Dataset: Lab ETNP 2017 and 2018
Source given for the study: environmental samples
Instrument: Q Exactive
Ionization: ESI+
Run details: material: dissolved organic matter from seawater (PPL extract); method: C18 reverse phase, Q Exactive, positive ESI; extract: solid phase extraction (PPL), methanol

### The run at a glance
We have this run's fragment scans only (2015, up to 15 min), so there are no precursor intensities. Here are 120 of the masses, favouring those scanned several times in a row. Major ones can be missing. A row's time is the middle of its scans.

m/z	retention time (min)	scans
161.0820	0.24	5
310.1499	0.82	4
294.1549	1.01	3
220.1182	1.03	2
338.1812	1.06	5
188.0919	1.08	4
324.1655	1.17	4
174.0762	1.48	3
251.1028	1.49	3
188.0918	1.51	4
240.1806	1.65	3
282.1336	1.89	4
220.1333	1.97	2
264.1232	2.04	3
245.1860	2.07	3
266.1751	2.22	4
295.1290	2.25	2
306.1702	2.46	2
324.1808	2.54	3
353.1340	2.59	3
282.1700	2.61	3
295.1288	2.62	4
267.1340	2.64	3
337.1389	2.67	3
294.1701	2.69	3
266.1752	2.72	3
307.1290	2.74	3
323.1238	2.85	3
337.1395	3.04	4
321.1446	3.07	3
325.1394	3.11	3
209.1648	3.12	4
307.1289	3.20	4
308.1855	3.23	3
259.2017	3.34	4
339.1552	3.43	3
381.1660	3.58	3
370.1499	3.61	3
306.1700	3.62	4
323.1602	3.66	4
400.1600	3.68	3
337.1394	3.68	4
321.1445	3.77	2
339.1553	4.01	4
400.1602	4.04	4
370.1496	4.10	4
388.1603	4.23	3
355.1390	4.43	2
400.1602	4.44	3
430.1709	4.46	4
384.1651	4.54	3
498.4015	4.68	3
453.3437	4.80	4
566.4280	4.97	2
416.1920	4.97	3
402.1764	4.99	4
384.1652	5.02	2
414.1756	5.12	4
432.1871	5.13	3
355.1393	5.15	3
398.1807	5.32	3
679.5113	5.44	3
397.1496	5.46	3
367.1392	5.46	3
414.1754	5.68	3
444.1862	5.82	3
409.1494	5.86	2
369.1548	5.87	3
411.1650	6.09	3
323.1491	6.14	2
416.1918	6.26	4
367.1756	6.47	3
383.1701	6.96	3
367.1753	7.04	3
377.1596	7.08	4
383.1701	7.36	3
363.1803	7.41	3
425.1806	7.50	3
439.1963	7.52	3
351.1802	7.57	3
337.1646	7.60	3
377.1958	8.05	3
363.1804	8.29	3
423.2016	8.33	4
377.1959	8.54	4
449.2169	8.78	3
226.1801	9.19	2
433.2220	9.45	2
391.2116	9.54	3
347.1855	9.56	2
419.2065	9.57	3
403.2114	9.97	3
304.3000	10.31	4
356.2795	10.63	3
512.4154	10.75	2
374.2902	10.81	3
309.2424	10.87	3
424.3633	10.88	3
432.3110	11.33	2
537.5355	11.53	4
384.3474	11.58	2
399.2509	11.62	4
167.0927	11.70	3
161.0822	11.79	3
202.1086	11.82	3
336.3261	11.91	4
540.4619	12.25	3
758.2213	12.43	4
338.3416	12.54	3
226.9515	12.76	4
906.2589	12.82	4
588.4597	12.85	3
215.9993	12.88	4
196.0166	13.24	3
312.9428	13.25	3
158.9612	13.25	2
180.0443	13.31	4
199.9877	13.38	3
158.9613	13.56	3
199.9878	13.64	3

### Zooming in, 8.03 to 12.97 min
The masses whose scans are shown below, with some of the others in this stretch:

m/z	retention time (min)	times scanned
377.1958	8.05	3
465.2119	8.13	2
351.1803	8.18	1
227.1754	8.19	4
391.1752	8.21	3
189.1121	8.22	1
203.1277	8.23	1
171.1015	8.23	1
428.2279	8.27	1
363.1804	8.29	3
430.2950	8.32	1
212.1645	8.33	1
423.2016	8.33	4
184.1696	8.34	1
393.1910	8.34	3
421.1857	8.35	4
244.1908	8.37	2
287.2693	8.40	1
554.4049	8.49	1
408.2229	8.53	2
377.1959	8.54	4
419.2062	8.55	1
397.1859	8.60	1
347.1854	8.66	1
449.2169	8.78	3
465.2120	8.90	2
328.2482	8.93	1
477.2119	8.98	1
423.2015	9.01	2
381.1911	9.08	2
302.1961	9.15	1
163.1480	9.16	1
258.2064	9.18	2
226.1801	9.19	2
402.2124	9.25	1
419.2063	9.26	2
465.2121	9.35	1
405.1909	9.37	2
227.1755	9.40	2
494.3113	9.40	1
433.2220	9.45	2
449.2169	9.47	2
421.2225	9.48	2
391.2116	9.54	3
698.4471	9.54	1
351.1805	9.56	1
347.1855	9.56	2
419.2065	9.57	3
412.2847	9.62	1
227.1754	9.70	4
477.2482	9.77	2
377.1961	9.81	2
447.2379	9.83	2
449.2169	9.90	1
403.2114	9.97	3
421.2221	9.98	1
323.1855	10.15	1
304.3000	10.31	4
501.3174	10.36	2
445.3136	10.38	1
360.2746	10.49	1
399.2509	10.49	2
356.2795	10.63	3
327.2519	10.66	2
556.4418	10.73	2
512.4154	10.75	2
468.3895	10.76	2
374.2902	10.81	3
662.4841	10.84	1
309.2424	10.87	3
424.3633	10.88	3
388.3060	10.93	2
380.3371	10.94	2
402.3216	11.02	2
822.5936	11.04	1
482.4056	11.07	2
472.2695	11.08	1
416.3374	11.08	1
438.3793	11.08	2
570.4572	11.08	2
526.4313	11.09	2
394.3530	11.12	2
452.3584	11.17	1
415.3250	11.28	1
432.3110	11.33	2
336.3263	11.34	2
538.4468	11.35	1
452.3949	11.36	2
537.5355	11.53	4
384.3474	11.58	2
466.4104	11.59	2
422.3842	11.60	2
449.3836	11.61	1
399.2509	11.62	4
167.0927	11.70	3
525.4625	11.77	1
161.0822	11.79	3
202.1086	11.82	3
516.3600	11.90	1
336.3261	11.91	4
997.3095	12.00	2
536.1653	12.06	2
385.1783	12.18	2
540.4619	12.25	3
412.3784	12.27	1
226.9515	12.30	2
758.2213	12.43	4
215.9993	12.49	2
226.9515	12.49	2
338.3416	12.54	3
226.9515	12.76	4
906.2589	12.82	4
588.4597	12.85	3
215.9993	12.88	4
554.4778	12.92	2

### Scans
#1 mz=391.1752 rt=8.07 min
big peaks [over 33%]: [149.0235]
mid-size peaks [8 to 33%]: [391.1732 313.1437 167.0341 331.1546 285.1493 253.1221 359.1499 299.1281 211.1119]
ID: Ion C21H27O7+, likely [M+H]+ of C21H26O7; structure open. (p = 0.78).
Peak assignments: m/z 149.0235 C8H5O3+; m/z 167.0341 C8H7O4+; m/z 211.1119 C15H15O+; m/z 253.1221 C17H17O2+; m/z 285.1493 C18H21O3+; m/z 299.1281 C18H19O4+; m/z 313.1437 C19H21O4+; m/z 331.1546 C19H23O5+; m/z 359.1499 C20H23O6+; m/z 391.1732 C21H27O7+ (precursor)

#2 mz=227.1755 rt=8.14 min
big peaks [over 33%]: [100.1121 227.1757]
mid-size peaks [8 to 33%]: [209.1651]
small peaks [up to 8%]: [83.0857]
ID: Ion formula C12H23N2O2+; adduct and structure open. (p = 1.00).
Peak assignments: m/z 83.0857 C6H11+; m/z 100.1121 C6H14N+; m/z 209.1651 C12H21N2O+; m/z 227.1757 C12H23N2O2+ (precursor)

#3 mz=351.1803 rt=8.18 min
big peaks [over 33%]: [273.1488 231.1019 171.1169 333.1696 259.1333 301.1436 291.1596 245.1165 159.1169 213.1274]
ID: Ion C19H27O6+, likely [M+H]+ of C19H26O6; structure open. (p = 0.84).
Peak assignments: m/z 159.1169 C12H15+; m/z 171.1169 C13H15+; m/z 213.1274 C15H17O+; m/z 231.1019 C14H15O3+; m/z 245.1165 C15H17O3+; m/z 259.1333 C16H19O3+; m/z 273.1488 C17H21O3+; m/z 291.1596 C17H23O4+; m/z 301.1436 C18H21O4+; m/z 333.1696 C19H25O5+

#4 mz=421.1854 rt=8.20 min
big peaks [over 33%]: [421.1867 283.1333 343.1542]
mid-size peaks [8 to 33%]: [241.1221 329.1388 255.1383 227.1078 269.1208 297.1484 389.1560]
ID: Ion formula C22H29O8+; adduct and structure open. (p = 0.99).
Peak assignments: m/z 241.1221 C16H17O2+; m/z 255.1383 C17H19O2+; m/z 283.1333 C18H19O3+; m/z 297.1484 C19H21O3+; m/z 329.1388 C19H21O5+; m/z 343.1542 C20H23O5+; m/z 421.1867 C22H29O8+ (precursor)

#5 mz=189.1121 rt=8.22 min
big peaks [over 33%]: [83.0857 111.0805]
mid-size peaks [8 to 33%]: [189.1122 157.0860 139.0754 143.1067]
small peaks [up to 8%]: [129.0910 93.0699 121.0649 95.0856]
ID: Ion formula C9H17O4+; adduct and structure open. (p = 1.00).
Peak assignments: m/z 83.0857 C6H11+; m/z 93.0699 C7H9+; m/z 111.0805 C7H11O+; m/z 121.0649 C8H9O+; m/z 129.0910 C7H13O2+; m/z 139.0754 C8H11O2+; m/z 143.1067 C8H15O2+; m/z 157.0860 C8H13O3+; m/z 189.1122 C9H17O4+ (precursor)

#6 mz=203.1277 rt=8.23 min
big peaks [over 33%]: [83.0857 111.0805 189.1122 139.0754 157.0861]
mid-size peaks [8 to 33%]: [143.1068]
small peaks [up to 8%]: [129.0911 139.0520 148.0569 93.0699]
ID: Ion C10H19O4+, likely [M+H]+ of C10H18O4; structure open. (p = 0.99). Likely class: Fatty Acyls.
Peak assignments: m/z 83.0857 C6H11+; m/z 93.0699 C7H9+; m/z 111.0805 C7H11O+; m/z 129.0911 C7H13O2+; m/z 139.0754 C8H11O2+; m/z 143.1068 C8H15O2+; m/z 157.0861 C8H13O3+; m/z 189.1122 C9H17O4+
Structure candidates for C10H18O4 [M+H]+, most likely first: 18% 8-ethoxy-8-oxooctanoic acid, CCOC(=O)CCCCCCC(=O)O; 13% Dimethyl suberate, COC(=O)CCCCCCC(=O)OC; 9% Sebacic acid, O=C(O)CCCCCCCCC(=O)O; 8% COC(=O)CCCCCCCC(=O)O; 52% other

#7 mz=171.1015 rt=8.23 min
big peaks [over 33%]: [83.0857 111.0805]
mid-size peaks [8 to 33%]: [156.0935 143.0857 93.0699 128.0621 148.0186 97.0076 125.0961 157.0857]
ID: Ion formula C9H15O3+; adduct and structure open. (p = 1.00).
Peak assignments: m/z 83.0857 C6H11+; m/z 93.0699 C7H9+; m/z 111.0805 C7H11O+; m/z 125.0961 C8H13O+; m/z 157.0857 C8H13O3+

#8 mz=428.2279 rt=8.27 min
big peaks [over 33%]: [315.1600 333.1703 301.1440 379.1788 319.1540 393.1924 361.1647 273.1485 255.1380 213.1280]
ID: Ion C21H34NO8+, likely [M+NH4]+ of C21H30O8; structure open. (p = 0.96).
Peak assignments: m/z 213.1280 C15H17O+; m/z 301.1440 C18H21O4+; m/z 315.1600 C19H23O4+; m/z 319.1540 C18H23O5+; m/z 333.1703 C19H25O5+; m/z 361.1647 C20H25O6+; m/z 393.1924 C21H29O7+

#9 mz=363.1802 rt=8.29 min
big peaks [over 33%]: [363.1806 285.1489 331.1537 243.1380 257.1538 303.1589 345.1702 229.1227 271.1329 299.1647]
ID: Ion formula C20H27O6+; adduct and structure open. (p = 1.00).
Peak assignments: m/z 229.1227 C15H17O2+; m/z 243.1380 C16H19O2+; m/z 257.1538 C17H21O2+; m/z 271.1329 C17H19O3+; m/z 285.1489 C18H21O3+; m/z 299.1647 C19H23O3+; m/z 303.1589 C18H23O4+; m/z 331.1537 C19H23O5+; m/z 345.1702 C20H25O5+; m/z 363.1806 C20H27O6+ (precursor)

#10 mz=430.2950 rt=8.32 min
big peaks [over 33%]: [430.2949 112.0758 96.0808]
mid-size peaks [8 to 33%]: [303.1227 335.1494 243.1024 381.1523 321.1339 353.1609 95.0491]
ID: Ion formula C26H40NO4+; adduct and structure open. (p = 1.00).
Peak assignments: m/z 95.0491 C6H7O+; m/z 96.0808 C6H10N+; m/z 112.0758 C6H10NO+; m/z 243.1024 C15H15O3+; m/z 430.2949 C26H40NO4+ (precursor)

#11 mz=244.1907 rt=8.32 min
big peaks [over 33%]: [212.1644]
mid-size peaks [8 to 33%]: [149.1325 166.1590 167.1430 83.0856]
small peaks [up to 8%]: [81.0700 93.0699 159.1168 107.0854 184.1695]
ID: Ion C13H26NO3+, likely [M+H]+ of C13H25NO3; structure open. (p = 1.00).
Peak assignments: m/z 81.0700 C6H9+; m/z 83.0856 C6H11+; m/z 93.0699 C7H9+; m/z 107.0854 C8H11+; m/z 149.1325 C11H17+; m/z 159.1168 C12H15+; m/z 166.1590 C11H20N+; m/z 167.1430 C11H19O+; m/z 184.1695 C11H22NO+; m/z 212.1644 C12H22NO2+

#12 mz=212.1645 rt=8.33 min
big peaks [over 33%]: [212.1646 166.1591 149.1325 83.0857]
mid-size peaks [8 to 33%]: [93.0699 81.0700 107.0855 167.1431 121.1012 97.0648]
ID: Ion formula C12H22NO2+; adduct and structure open. (p = 1.00).
Peak assignments: m/z 81.0700 C6H9+; m/z 83.0857 C6H11+; m/z 93.0699 C7H9+; m/z 97.0648 C6H9O+; m/z 107.0855 C8H11+; m/z 121.1012 C9H13+; m/z 149.1325 C11H17+; m/z 166.1591 C11H20N+; m/z 167.1431 C11H19O+; m/z 212.1646 C12H22NO2+ (precursor)

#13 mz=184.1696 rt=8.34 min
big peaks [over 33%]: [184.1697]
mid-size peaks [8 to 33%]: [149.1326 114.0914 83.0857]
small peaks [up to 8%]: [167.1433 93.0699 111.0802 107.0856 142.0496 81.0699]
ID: Ion formula C11H22NO+; adduct and structure open. (p = 1.00).
Peak assignments: m/z 81.0699 C6H9+; m/z 83.0857 C6H11+; m/z 93.0699 C7H9+; m/z 107.0856 C8H11+; m/z 111.0802 C7H11O+; m/z 114.0914 C6H12NO+; m/z 149.1326 C11H17+; m/z 167.1433 C11H19O+; m/z 184.1697 C11H22NO+ (precursor)
Structure candidates for C11H23NO2 [M+H-H2O]+, most likely first: 5% 3-hydroxyundecanamide, CCCCCCCCC(O)CC(N)=O; 95% other

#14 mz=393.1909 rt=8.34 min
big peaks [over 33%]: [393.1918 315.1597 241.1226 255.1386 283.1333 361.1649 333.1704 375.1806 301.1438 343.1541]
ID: Ion C21H29O7+, likely [M+H]+ of C21H28O7; structure open. (p = 0.87).
Peak assignments: m/z 241.1226 C16H17O2+; m/z 255.1386 C17H19O2+; m/z 283.1333 C18H19O3+; m/z 301.1438 C18H21O4+; m/z 315.1597 C19H23O4+; m/z 333.1704 C19H25O5+; m/z 343.1541 C20H23O5+; m/z 361.1649 C20H25O6+; m/z 375.1806 C21H27O6+; m/z 393.1918 C21H29O7+ (precursor)

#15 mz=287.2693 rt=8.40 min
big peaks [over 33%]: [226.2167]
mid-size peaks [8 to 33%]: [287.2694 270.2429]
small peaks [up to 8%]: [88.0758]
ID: Ion C16H35N2O2+, likely [M+H]+ of C16H34N2O2; structure open. (p = 0.99).
Peak assignments: m/z 226.2167 C14H28NO+; m/z 270.2429 C16H32NO2+; m/z 287.2694 C16H35N2O2+ (precursor)
Structure candidates for C16H34N2O2 [M+H]+, most likely first: 23% N-[2-(2-hydroxyethylamino)ethyl]dodecanamide, CCCCCCCCCCCC(=O)NCCNCCO; 77% other

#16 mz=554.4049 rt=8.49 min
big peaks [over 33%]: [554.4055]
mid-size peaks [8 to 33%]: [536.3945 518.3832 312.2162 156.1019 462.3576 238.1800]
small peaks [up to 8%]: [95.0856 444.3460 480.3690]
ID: Ion C31H56NO7+, likely [M+H]+ of C31H55NO7; structure open. (p = 0.88).
Peak assignments: m/z 95.0856 C7H11+; m/z 156.1019 C8H14NO2+; m/z 238.1800 C14H24NO2+; m/z 312.2162 C17H30NO4+; m/z 444.3460 C28H46NO3+; m/z 462.3576 C28H48NO4+; m/z 480.3690 C28H50NO5+; m/z 518.3832 C31H52NO5+; m/z 536.3945 C31H54NO6+; m/z 554.4055 C31H56NO7+ (precursor)

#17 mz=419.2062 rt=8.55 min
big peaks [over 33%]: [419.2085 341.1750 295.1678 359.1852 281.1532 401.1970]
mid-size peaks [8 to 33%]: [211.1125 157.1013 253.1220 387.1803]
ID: Ion formula C23H31O7+; adduct and structure open. (p = 0.97).
Peak assignments: m/z 157.1013 C12H13+; m/z 211.1125 C15H15O+; m/z 253.1220 C17H17O2+; m/z 281.1532 C19H21O2+; m/z 341.1750 C21H25O4+; m/z 359.1852 C21H27O5+; m/z 387.1803 C22H27O6+; m/z 401.1970 C23H29O6+; m/z 419.2085 C23H31O7+ (precursor)

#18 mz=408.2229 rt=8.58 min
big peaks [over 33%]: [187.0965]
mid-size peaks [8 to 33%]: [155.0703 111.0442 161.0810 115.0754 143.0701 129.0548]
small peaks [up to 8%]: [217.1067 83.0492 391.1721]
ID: Ion C18H34NO9+, likely [M+NH4]+ of C18H30O9; structure open. (p = 0.97). Likely class: Carboxylic acids and derivatives.
Peak assignments: m/z 83.0492 C5H7O+; m/z 111.0442 C6H7O2+; m/z 115.0754 C6H11O2+; m/z 129.0548 C6H9O3+; m/z 143.0701 C7H11O3+; m/z 155.0703 C8H11O3+; m/z 161.0810 C7H13O4+; m/z 187.0965 C9H15O4+; m/z 217.1067 C10H17O5+
Structure candidates for C18H30O9 [M+NH4]+, most likely first: 16% COC(=O)CCCCC(=O)OCCOCCOC(=O)CCCCC(=O)OC (in silico); 5% CCCC(C(=O)OC)C(=O)OCCOCCOC(=O)C(CCC)C(=O)OC; 5% COC(=O)C(C(=O)OCCOCCOC(=O)C(C(=O)OC)C(C)C)C(C)C; 74% other

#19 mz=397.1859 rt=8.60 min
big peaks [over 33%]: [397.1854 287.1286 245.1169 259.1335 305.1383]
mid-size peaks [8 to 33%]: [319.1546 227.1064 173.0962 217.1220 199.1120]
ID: Ion C20H29O8+, likely [M+H]+ of C20H28O8; structure open. (p = 0.96).
Peak assignments: m/z 173.0962 C12H13O+; m/z 199.1120 C14H15O+; m/z 217.1220 C14H17O2+; m/z 245.1169 C15H17O3+; m/z 259.1335 C16H19O3+; m/z 287.1286 C17H19O4+; m/z 305.1383 C17H21O5+; m/z 319.1546 C18H23O5+; m/z 397.1854 C20H29O8+ (precursor)

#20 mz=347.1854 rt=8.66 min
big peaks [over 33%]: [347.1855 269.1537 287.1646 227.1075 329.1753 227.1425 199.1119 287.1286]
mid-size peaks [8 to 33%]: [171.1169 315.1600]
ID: Ion formula C20H27O5+; adduct and structure open. (p = 0.99).
Peak assignments: m/z 171.1169 C13H15+; m/z 199.1119 C14H15O+; m/z 227.1075 C15H15O2+; m/z 227.1425 C16H19O+; m/z 269.1537 C18H21O2+; m/z 287.1286 C17H19O4+; m/z 287.1646 C18H23O3+; m/z 315.1600 C19H23O4+; m/z 329.1753 C20H25O4+; m/z 347.1855 C20H27O5+ (precursor)

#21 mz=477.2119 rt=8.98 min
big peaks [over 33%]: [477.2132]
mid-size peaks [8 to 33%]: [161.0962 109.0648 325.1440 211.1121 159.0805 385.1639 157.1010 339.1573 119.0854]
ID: Ion formula C25H33O9+; adduct and structure open. (p = 0.92).
Peak assignments: m/z 109.0648 C7H9O+; m/z 119.0854 C9H11+; m/z 157.1010 C12H13+; m/z 159.0805 C11H11O+; m/z 161.0962 C11H13O+; m/z 211.1121 C15H15O+; m/z 325.1440 C20H21O4+; m/z 385.1639 C22H25O6+; m/z 477.2132 C25H33O9+ (precursor)

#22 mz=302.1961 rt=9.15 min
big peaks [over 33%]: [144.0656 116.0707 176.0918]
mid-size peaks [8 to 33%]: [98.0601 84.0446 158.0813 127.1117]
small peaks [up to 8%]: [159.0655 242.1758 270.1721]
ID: [M+H]+ of C15H27NO5: Glu-C10:0, CCCCCCCCCC(=O)NC(CCC(=O)O)C(=O)O, or an isomer much like it. (p = 0.90).
Peak assignments: m/z 84.0446 C4H6NO+; m/z 98.0601 C5H8NO+; m/z 116.0707 C5H10NO2+; m/z 127.1117 C8H15O+; m/z 144.0656 C6H10NO3+; m/z 158.0813 C7H12NO3+; m/z 159.0655 C7H11O4+; m/z 176.0918 C7H14NO4+; m/z 242.1758 C13H24NO3+

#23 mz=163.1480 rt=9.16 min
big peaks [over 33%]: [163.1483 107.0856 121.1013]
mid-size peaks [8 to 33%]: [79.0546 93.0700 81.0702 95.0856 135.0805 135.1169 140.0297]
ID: Ion formula C12H19+; adduct and structure open. Possibly formed in the source. (p = 1.00).
Peak assignments: m/z 79.0546 C6H7+; m/z 81.0702 C6H9+; m/z 93.0700 C7H9+; m/z 95.0856 C7H11+; m/z 107.0856 C8H11+; m/z 121.1013 C9H13+; m/z 135.1169 C10H15+; m/z 163.1483 C12H19+ (precursor)

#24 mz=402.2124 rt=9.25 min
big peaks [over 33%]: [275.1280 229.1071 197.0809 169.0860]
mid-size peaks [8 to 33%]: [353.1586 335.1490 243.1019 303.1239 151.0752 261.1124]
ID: Ion C19H32NO8+, likely [M+NH4]+ of C19H28O8; structure open. (p = 0.97).
Peak assignments: m/z 151.0752 C9H11O2+; m/z 169.0860 C9H13O3+; m/z 197.0809 C10H13O4+; m/z 229.1071 C11H17O5+; m/z 275.1280 C16H19O4+; m/z 303.1239 C17H19O5+; m/z 335.1490 C18H23O6+; m/z 353.1586 C18H25O7+

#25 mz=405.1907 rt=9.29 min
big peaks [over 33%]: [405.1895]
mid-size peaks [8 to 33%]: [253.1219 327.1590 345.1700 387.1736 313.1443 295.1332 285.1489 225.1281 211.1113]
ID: Ion formula C22H29O7+; adduct and structure open. (p = 1.00).
Peak assignments: m/z 211.1113 C15H15O+; m/z 225.1281 C16H17O+; m/z 253.1219 C17H17O2+; m/z 285.1489 C18H21O3+; m/z 295.1332 C19H19O3+; m/z 313.1443 C19H21O4+; m/z 327.1590 C20H23O4+; m/z 345.1700 C20H25O5+; m/z 405.1895 C22H29O7+ (precursor)

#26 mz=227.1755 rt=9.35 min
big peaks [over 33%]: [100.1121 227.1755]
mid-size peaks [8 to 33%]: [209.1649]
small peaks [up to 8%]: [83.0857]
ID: Ion formula C12H23N2O2+; adduct and structure open. (p = 1.00).
Peak assignments: m/z 100.1121 C6H14N+; m/z 209.1649 C12H21N2O+; m/z 227.1755 C12H23N2O2+ (precursor)

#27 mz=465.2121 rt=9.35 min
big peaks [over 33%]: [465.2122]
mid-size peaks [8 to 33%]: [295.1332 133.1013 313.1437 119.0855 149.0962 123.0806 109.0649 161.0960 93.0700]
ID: Tentative composition C24H33O9+. (p = 0.57).
Peak assignments: m/z 93.0700 C7H9+; m/z 109.0649 C7H9O+; m/z 119.0855 C9H11+; m/z 123.0806 C8H11O+; m/z 133.1013 C10H13+; m/z 149.0962 C10H13O+; m/z 161.0960 C11H13O+; m/z 313.1437 C19H21O4+; m/z 465.2122 C24H33O9+ (precursor)
Structure candidates for C24H32O9 [M+H]+, most likely first: 15% Renillafoulin A, CC(=O)OC1CCC(C)=CC2OC(=O)C(C)C2(O)C(OC(C)=O)C2C(C)(O)C(=O)C=CC12C; 8% CC(=O)OC1CCC(C)=CC2OC(=O)C3(C)OC23C(O)C2C3(C)OC3CC(OC(C)=O)C12C; 4% CC=C(C)C(=O)OC1CC(C)=CC(OC(C)=O)C(OC(C)=O)C2(C)OC2C2OC(=O)C(C)C12; 73% other

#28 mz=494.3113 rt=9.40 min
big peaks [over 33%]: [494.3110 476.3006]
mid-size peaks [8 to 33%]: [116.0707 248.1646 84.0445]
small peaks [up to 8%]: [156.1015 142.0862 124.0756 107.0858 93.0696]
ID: Ion formula C27H44NO7+; adduct and structure open. (p = 1.00).
Peak assignments: m/z 84.0445 C4H6NO+; m/z 93.0696 C7H9+; m/z 107.0858 C8H11+; m/z 116.0707 C5H10NO2+; m/z 124.0756 C7H10NO+; m/z 142.0862 C7H12NO2+; m/z 156.1015 C8H14NO2+; m/z 248.1646 C15H22NO2+; m/z 476.3006 C27H42NO6+; m/z 494.3110 C27H44NO7+ (precursor)

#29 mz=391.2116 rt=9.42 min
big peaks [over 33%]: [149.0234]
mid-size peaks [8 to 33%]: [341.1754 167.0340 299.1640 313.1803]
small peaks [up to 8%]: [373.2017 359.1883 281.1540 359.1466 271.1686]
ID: Ion formula C22H31O6+; adduct and structure open. (p = 1.00).
Peak assignments: m/z 149.0234 C8H5O3+; m/z 167.0340 C8H7O4+; m/z 271.1686 C18H23O2+; m/z 281.1540 C19H21O2+; m/z 299.1640 C19H23O3+; m/z 313.1803 C20H25O3+; m/z 341.1754 C21H25O4+; m/z 373.2017 C22H29O5+

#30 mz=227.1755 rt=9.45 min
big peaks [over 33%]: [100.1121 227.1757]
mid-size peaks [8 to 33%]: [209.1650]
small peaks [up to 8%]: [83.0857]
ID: Ion formula C12H23N2O2+; adduct and structure open. (p = 1.00).
Peak assignments: m/z 83.0857 C6H11+; m/z 100.1121 C6H14N+; m/z 209.1650 C12H21N2O+; m/z 227.1757 C12H23N2O2+ (precursor)

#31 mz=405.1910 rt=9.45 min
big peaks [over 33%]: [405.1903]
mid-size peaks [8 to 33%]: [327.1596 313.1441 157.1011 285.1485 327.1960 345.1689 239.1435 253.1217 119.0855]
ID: Ion formula C22H29O7+; adduct and structure open. (p = 1.00).
Peak assignments: m/z 119.0855 C9H11+; m/z 157.1011 C12H13+; m/z 239.1435 C17H19O+; m/z 253.1217 C17H17O2+; m/z 285.1485 C18H21O3+; m/z 313.1441 C19H21O4+; m/z 327.1596 C20H23O4+; m/z 327.1960 C21H27O3+; m/z 345.1689 C20H25O5+; m/z 405.1903 C22H29O7+ (precursor)

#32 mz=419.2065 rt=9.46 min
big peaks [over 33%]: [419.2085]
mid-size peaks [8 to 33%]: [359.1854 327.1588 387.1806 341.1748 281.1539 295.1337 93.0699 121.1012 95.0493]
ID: Ion formula C23H31O7+; adduct and structure open. (p = 0.99).
Peak assignments: m/z 93.0699 C7H9+; m/z 95.0493 C6H7O+; m/z 121.1012 C9H13+; m/z 281.1539 C19H21O2+; m/z 327.1588 C20H23O4+; m/z 341.1748 C21H25O4+; m/z 359.1854 C21H27O5+; m/z 387.1806 C22H27O6+; m/z 419.2085 C23H31O7+ (precursor)

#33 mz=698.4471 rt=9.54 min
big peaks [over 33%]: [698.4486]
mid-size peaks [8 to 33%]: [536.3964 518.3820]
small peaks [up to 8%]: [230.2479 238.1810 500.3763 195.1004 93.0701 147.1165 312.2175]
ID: Tentative composition C37H64NO11+. This scan alone may not settle the call. (p = 0.70).
Peak assignments: m/z 93.0701 C7H9+; m/z 147.1165 C11H15+; m/z 230.2479 C14H32NO+; m/z 238.1810 C14H24NO2+; m/z 312.2175 C17H30NO4+; m/z 536.3964 C31H54NO6+; m/z 698.4486 C37H64NO11+ (precursor)

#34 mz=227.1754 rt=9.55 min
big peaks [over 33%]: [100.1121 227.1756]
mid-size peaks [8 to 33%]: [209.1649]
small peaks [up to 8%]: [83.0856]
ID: Ion formula C12H23N2O2+; adduct and structure open. (p = 1.00).
Peak assignments: m/z 83.0856 C6H11+; m/z 100.1121 C6H14N+; m/z 209.1649 C12H21N2O+; m/z 227.1756 C12H23N2O2+ (precursor)

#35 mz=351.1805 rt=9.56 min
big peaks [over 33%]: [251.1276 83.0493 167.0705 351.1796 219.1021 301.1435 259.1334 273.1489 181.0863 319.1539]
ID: Ion formula C19H27O6+; adduct and structure open. (p = 0.97).
Peak assignments: m/z 83.0493 C5H7O+; m/z 167.0705 C9H11O3+; m/z 181.0863 C10H13O3+; m/z 219.1021 C13H15O3+; m/z 251.1276 C14H19O4+; m/z 259.1334 C16H19O3+; m/z 273.1489 C17H21O3+; m/z 301.1435 C18H21O4+; m/z 319.1539 C18H23O5+; m/z 351.1796 C19H27O6+ (precursor)

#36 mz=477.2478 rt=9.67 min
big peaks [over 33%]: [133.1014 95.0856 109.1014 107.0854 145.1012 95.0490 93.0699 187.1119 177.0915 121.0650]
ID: Tentative composition C26H37O8+. (p = 0.85).
Peak assignments: m/z 93.0699 C7H9+; m/z 95.0490 C6H7O+; m/z 95.0856 C7H11+; m/z 107.0854 C8H11+; m/z 109.1014 C8H13+; m/z 121.0650 C8H9O+; m/z 133.1014 C10H13+; m/z 145.1012 C11H13+; m/z 177.0915 C11H13O2+; m/z 187.1119 C13H15O+

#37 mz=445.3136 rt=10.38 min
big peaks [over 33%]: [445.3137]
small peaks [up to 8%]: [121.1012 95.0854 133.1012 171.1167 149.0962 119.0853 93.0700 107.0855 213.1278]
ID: Ion C22H46NaO7+, likely [M+Na]+ of C22H46O7; structure open. Another ion of the same compound would help confirm this. (p = 0.87).
Peak assignments: m/z 93.0700 C7H9+; m/z 95.0854 C7H11+; m/z 107.0855 C8H11+; m/z 119.0853 C9H11+; m/z 121.1012 C9H13+; m/z 133.1012 C10H13+; m/z 149.0962 C10H13O+; m/z 171.1167 C13H15+; m/z 445.3137 C22H46NaO7+ (precursor)

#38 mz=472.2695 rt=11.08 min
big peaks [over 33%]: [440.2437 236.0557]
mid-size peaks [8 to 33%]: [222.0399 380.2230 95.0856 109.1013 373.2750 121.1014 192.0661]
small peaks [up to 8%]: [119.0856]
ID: Ion C27H38NO6+, likely [M+H]+ of C27H37NO6; structure open. (p = 0.86).
Peak assignments: m/z 95.0856 C7H11+; m/z 109.1013 C8H13+; m/z 119.0856 C9H11+; m/z 121.1014 C9H13+; m/z 192.0661 C10H10NO3+; m/z 222.0399 C10H8NO5+; m/z 236.0557 C11H10NO5+; m/z 373.2750 C24H37O3+; m/z 380.2230 C24H30NO3+; m/z 440.2437 C26H34NO5+

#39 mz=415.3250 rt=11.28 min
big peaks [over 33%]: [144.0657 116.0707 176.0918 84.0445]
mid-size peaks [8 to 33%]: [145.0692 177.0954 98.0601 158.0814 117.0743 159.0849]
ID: Fragments with one fitting formula: 158.0814 C7H12NO3+, 144.0657 C6H10NO3+, 116.0707 C5H10NO2+, 98.0601 C5H8NO+, 84.0445 C4H6NO+. Commonly read as 84.0445 (glutamate or glutamine fragment), though other structures fit.

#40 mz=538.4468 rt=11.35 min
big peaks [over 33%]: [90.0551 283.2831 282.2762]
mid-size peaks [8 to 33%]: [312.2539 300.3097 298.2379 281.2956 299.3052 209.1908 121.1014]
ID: Ion C32H60NO5+, likely [M+H]+ of C32H59NO5; structure open.

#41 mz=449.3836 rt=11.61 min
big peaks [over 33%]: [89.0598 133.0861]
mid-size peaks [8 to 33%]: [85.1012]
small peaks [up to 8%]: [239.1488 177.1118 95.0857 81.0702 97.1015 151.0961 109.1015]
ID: [M+H]+ of C25H52O6; a weak lead is CCCCCCCCCCCCCCCOCCOCCOCCOCCOCCO or something close to it. (p = 0.53). Likely class: Organooxygen compounds.
Peak assignments: m/z 81.0702 C6H9+; m/z 85.1012 C6H13+; m/z 95.0857 C7H11+; m/z 97.1015 C7H13+; m/z 151.0961 C6H15O4+; m/z 239.1488 C10H23O6+

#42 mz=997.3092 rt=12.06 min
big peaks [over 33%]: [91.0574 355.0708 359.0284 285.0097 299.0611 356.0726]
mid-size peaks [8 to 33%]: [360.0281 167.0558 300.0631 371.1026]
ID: Reads as siloxane background ion. (p = 0.95)

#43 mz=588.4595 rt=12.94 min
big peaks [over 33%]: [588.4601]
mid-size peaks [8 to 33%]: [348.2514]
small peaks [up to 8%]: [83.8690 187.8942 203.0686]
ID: Tentative composition C34H63NNaO5+. (p = 0.85).
Peak assignments: m/z 203.0686 C10H12NaO3+; m/z 348.2514 C19H35NNaO3+; m/z 588.4601 C34H63NNaO5+ (precursor)
Structure candidates for C34H63NO5 [M+Na]+, most likely first: 18% CC(C)CCCCCCCC=CCCC(=O)OC(CCCCCCCCCCCC(C)C)CC(=O)NCC(=O)O; 82% other

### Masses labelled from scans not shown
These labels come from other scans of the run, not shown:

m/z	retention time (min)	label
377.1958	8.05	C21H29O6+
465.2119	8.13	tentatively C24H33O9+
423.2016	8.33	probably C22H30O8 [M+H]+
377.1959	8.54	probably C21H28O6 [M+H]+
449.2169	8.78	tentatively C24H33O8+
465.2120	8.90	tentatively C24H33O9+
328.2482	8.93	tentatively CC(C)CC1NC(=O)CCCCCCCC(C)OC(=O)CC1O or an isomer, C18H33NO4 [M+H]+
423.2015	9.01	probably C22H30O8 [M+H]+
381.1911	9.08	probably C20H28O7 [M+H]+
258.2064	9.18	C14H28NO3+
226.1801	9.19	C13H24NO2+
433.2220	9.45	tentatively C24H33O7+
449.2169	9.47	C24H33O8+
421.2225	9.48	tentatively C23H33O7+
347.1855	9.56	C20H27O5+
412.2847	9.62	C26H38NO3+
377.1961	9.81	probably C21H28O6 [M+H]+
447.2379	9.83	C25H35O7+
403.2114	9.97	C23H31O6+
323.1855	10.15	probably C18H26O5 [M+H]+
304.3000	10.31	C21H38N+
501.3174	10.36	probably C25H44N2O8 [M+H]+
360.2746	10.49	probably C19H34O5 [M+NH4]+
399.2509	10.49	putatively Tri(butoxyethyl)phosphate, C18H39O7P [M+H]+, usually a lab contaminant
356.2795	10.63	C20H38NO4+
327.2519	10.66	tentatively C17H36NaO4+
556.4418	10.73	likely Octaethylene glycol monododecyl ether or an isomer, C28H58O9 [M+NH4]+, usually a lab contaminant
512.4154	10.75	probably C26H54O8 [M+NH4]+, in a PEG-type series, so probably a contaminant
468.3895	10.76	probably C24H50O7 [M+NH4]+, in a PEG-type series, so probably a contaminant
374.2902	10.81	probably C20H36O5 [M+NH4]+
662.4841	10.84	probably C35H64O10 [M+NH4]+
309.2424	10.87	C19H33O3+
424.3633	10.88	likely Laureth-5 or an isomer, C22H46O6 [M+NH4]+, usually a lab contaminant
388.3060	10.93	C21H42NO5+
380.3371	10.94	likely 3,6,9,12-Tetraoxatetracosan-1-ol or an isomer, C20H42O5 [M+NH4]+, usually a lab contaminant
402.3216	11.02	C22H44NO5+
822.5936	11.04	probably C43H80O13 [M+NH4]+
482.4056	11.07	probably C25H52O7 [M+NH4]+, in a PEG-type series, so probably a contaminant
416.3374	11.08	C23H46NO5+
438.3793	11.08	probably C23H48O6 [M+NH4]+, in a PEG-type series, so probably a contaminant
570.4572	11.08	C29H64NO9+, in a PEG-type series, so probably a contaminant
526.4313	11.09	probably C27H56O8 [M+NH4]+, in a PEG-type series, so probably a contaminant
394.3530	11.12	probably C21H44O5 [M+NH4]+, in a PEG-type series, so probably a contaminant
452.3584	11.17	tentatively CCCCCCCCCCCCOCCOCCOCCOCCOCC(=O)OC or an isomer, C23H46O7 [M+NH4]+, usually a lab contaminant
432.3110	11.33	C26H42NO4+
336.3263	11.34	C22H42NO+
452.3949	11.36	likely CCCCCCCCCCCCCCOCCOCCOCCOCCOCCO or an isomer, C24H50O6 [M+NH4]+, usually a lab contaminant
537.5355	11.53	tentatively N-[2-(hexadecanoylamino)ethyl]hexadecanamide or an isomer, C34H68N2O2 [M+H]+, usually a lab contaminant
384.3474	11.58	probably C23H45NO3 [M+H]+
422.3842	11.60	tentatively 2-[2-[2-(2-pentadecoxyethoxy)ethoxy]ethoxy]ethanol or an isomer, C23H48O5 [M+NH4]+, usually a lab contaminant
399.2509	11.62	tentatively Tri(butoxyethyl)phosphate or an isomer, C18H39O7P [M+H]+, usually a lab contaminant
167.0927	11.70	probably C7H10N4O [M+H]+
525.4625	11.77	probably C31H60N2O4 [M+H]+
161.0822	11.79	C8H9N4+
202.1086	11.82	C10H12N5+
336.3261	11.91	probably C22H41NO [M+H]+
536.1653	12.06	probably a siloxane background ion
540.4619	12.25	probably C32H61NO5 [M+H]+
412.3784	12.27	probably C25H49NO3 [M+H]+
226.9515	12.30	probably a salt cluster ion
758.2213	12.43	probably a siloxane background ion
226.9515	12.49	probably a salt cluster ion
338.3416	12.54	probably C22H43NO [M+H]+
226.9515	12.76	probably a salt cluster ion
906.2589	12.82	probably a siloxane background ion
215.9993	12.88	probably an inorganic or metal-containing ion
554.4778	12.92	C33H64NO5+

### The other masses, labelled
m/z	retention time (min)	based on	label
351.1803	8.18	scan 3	probably C19H26O6 [M+H]+
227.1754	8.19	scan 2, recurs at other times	C12H23N2O2+ (perhaps background, or a peak's tail)
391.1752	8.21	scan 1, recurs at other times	probably C21H26O7 [M+H]+ (perhaps background, or a peak's tail)
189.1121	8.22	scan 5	C9H17O4+
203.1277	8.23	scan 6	probably C10H18O4 [M+H]+
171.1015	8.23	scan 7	C9H15O3+
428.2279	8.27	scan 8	probably C21H30O8 [M+NH4]+
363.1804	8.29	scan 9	C20H27O6+
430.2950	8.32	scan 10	C26H40NO4+
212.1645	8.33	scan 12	C12H22NO2+
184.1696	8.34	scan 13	C11H22NO+
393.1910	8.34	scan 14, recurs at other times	probably C21H28O7 [M+H]+ (perhaps background, or a peak's tail)
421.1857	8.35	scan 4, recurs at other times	C22H29O8+ (perhaps background, or a peak's tail)
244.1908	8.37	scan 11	probably C13H25NO3 [M+H]+
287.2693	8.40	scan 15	probably C16H34N2O2 [M+H]+
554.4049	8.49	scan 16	probably C31H55NO7 [M+H]+
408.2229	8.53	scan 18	probably C18H30O9 [M+NH4]+
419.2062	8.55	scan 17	C23H31O7+
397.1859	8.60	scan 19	probably C20H28O8 [M+H]+
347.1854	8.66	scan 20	C20H27O5+
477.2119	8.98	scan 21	C25H33O9+
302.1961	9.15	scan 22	Glu-C10:0 or an isomer, C15H27NO5 [M+H]+
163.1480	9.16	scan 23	C12H19+
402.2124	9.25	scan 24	probably C19H28O8 [M+NH4]+
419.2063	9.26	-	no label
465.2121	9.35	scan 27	tentatively C24H33O9+
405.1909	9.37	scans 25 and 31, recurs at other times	C22H29O7+ (perhaps background, or a peak's tail)
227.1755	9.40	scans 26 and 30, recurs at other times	C12H23N2O2+ (perhaps background, or a peak's tail)
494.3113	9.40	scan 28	C27H44NO7+
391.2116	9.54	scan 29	C22H31O6+
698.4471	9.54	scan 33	tentatively C37H64NO11+
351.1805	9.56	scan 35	C19H27O6+
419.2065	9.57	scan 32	C23H31O7+
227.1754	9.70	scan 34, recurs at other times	C12H23N2O2+ (perhaps background, or a peak's tail)
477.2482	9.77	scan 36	tentatively C26H37O8+
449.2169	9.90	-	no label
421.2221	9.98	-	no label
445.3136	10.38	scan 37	probably C22H46O7 [M+Na]+
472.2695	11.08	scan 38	probably C27H37NO6 [M+H]+
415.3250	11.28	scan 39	no label
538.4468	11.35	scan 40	probably C32H59NO5 [M+H]+
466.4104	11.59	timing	probably [M+NH4]+ of the molecule that gives 449.3836 (tentatively CCCCCCCCCCCCCCCOCCOCCOCCOCCOCCO or an isomer), usually a lab contaminant
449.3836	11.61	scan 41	tentatively CCCCCCCCCCCCCCCOCCOCCOCCOCCOCCO or an isomer, C25H52O6 [M+H]+, usually a lab contaminant
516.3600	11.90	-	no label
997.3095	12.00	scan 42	probably a siloxane background ion
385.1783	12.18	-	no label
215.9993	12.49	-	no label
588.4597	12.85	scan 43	tentatively C34H63NNaO5+

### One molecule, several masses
- At 11.61 min, 2 masses probably come from one molecule, tentatively CCCCCCCCCCCCCCCOCCOCCOCCOCCOCCO or an isomer (C25H52O6), usually a lab contaminant: 449.3836 [M+H]+ and 466.4104 [M+NH4]+.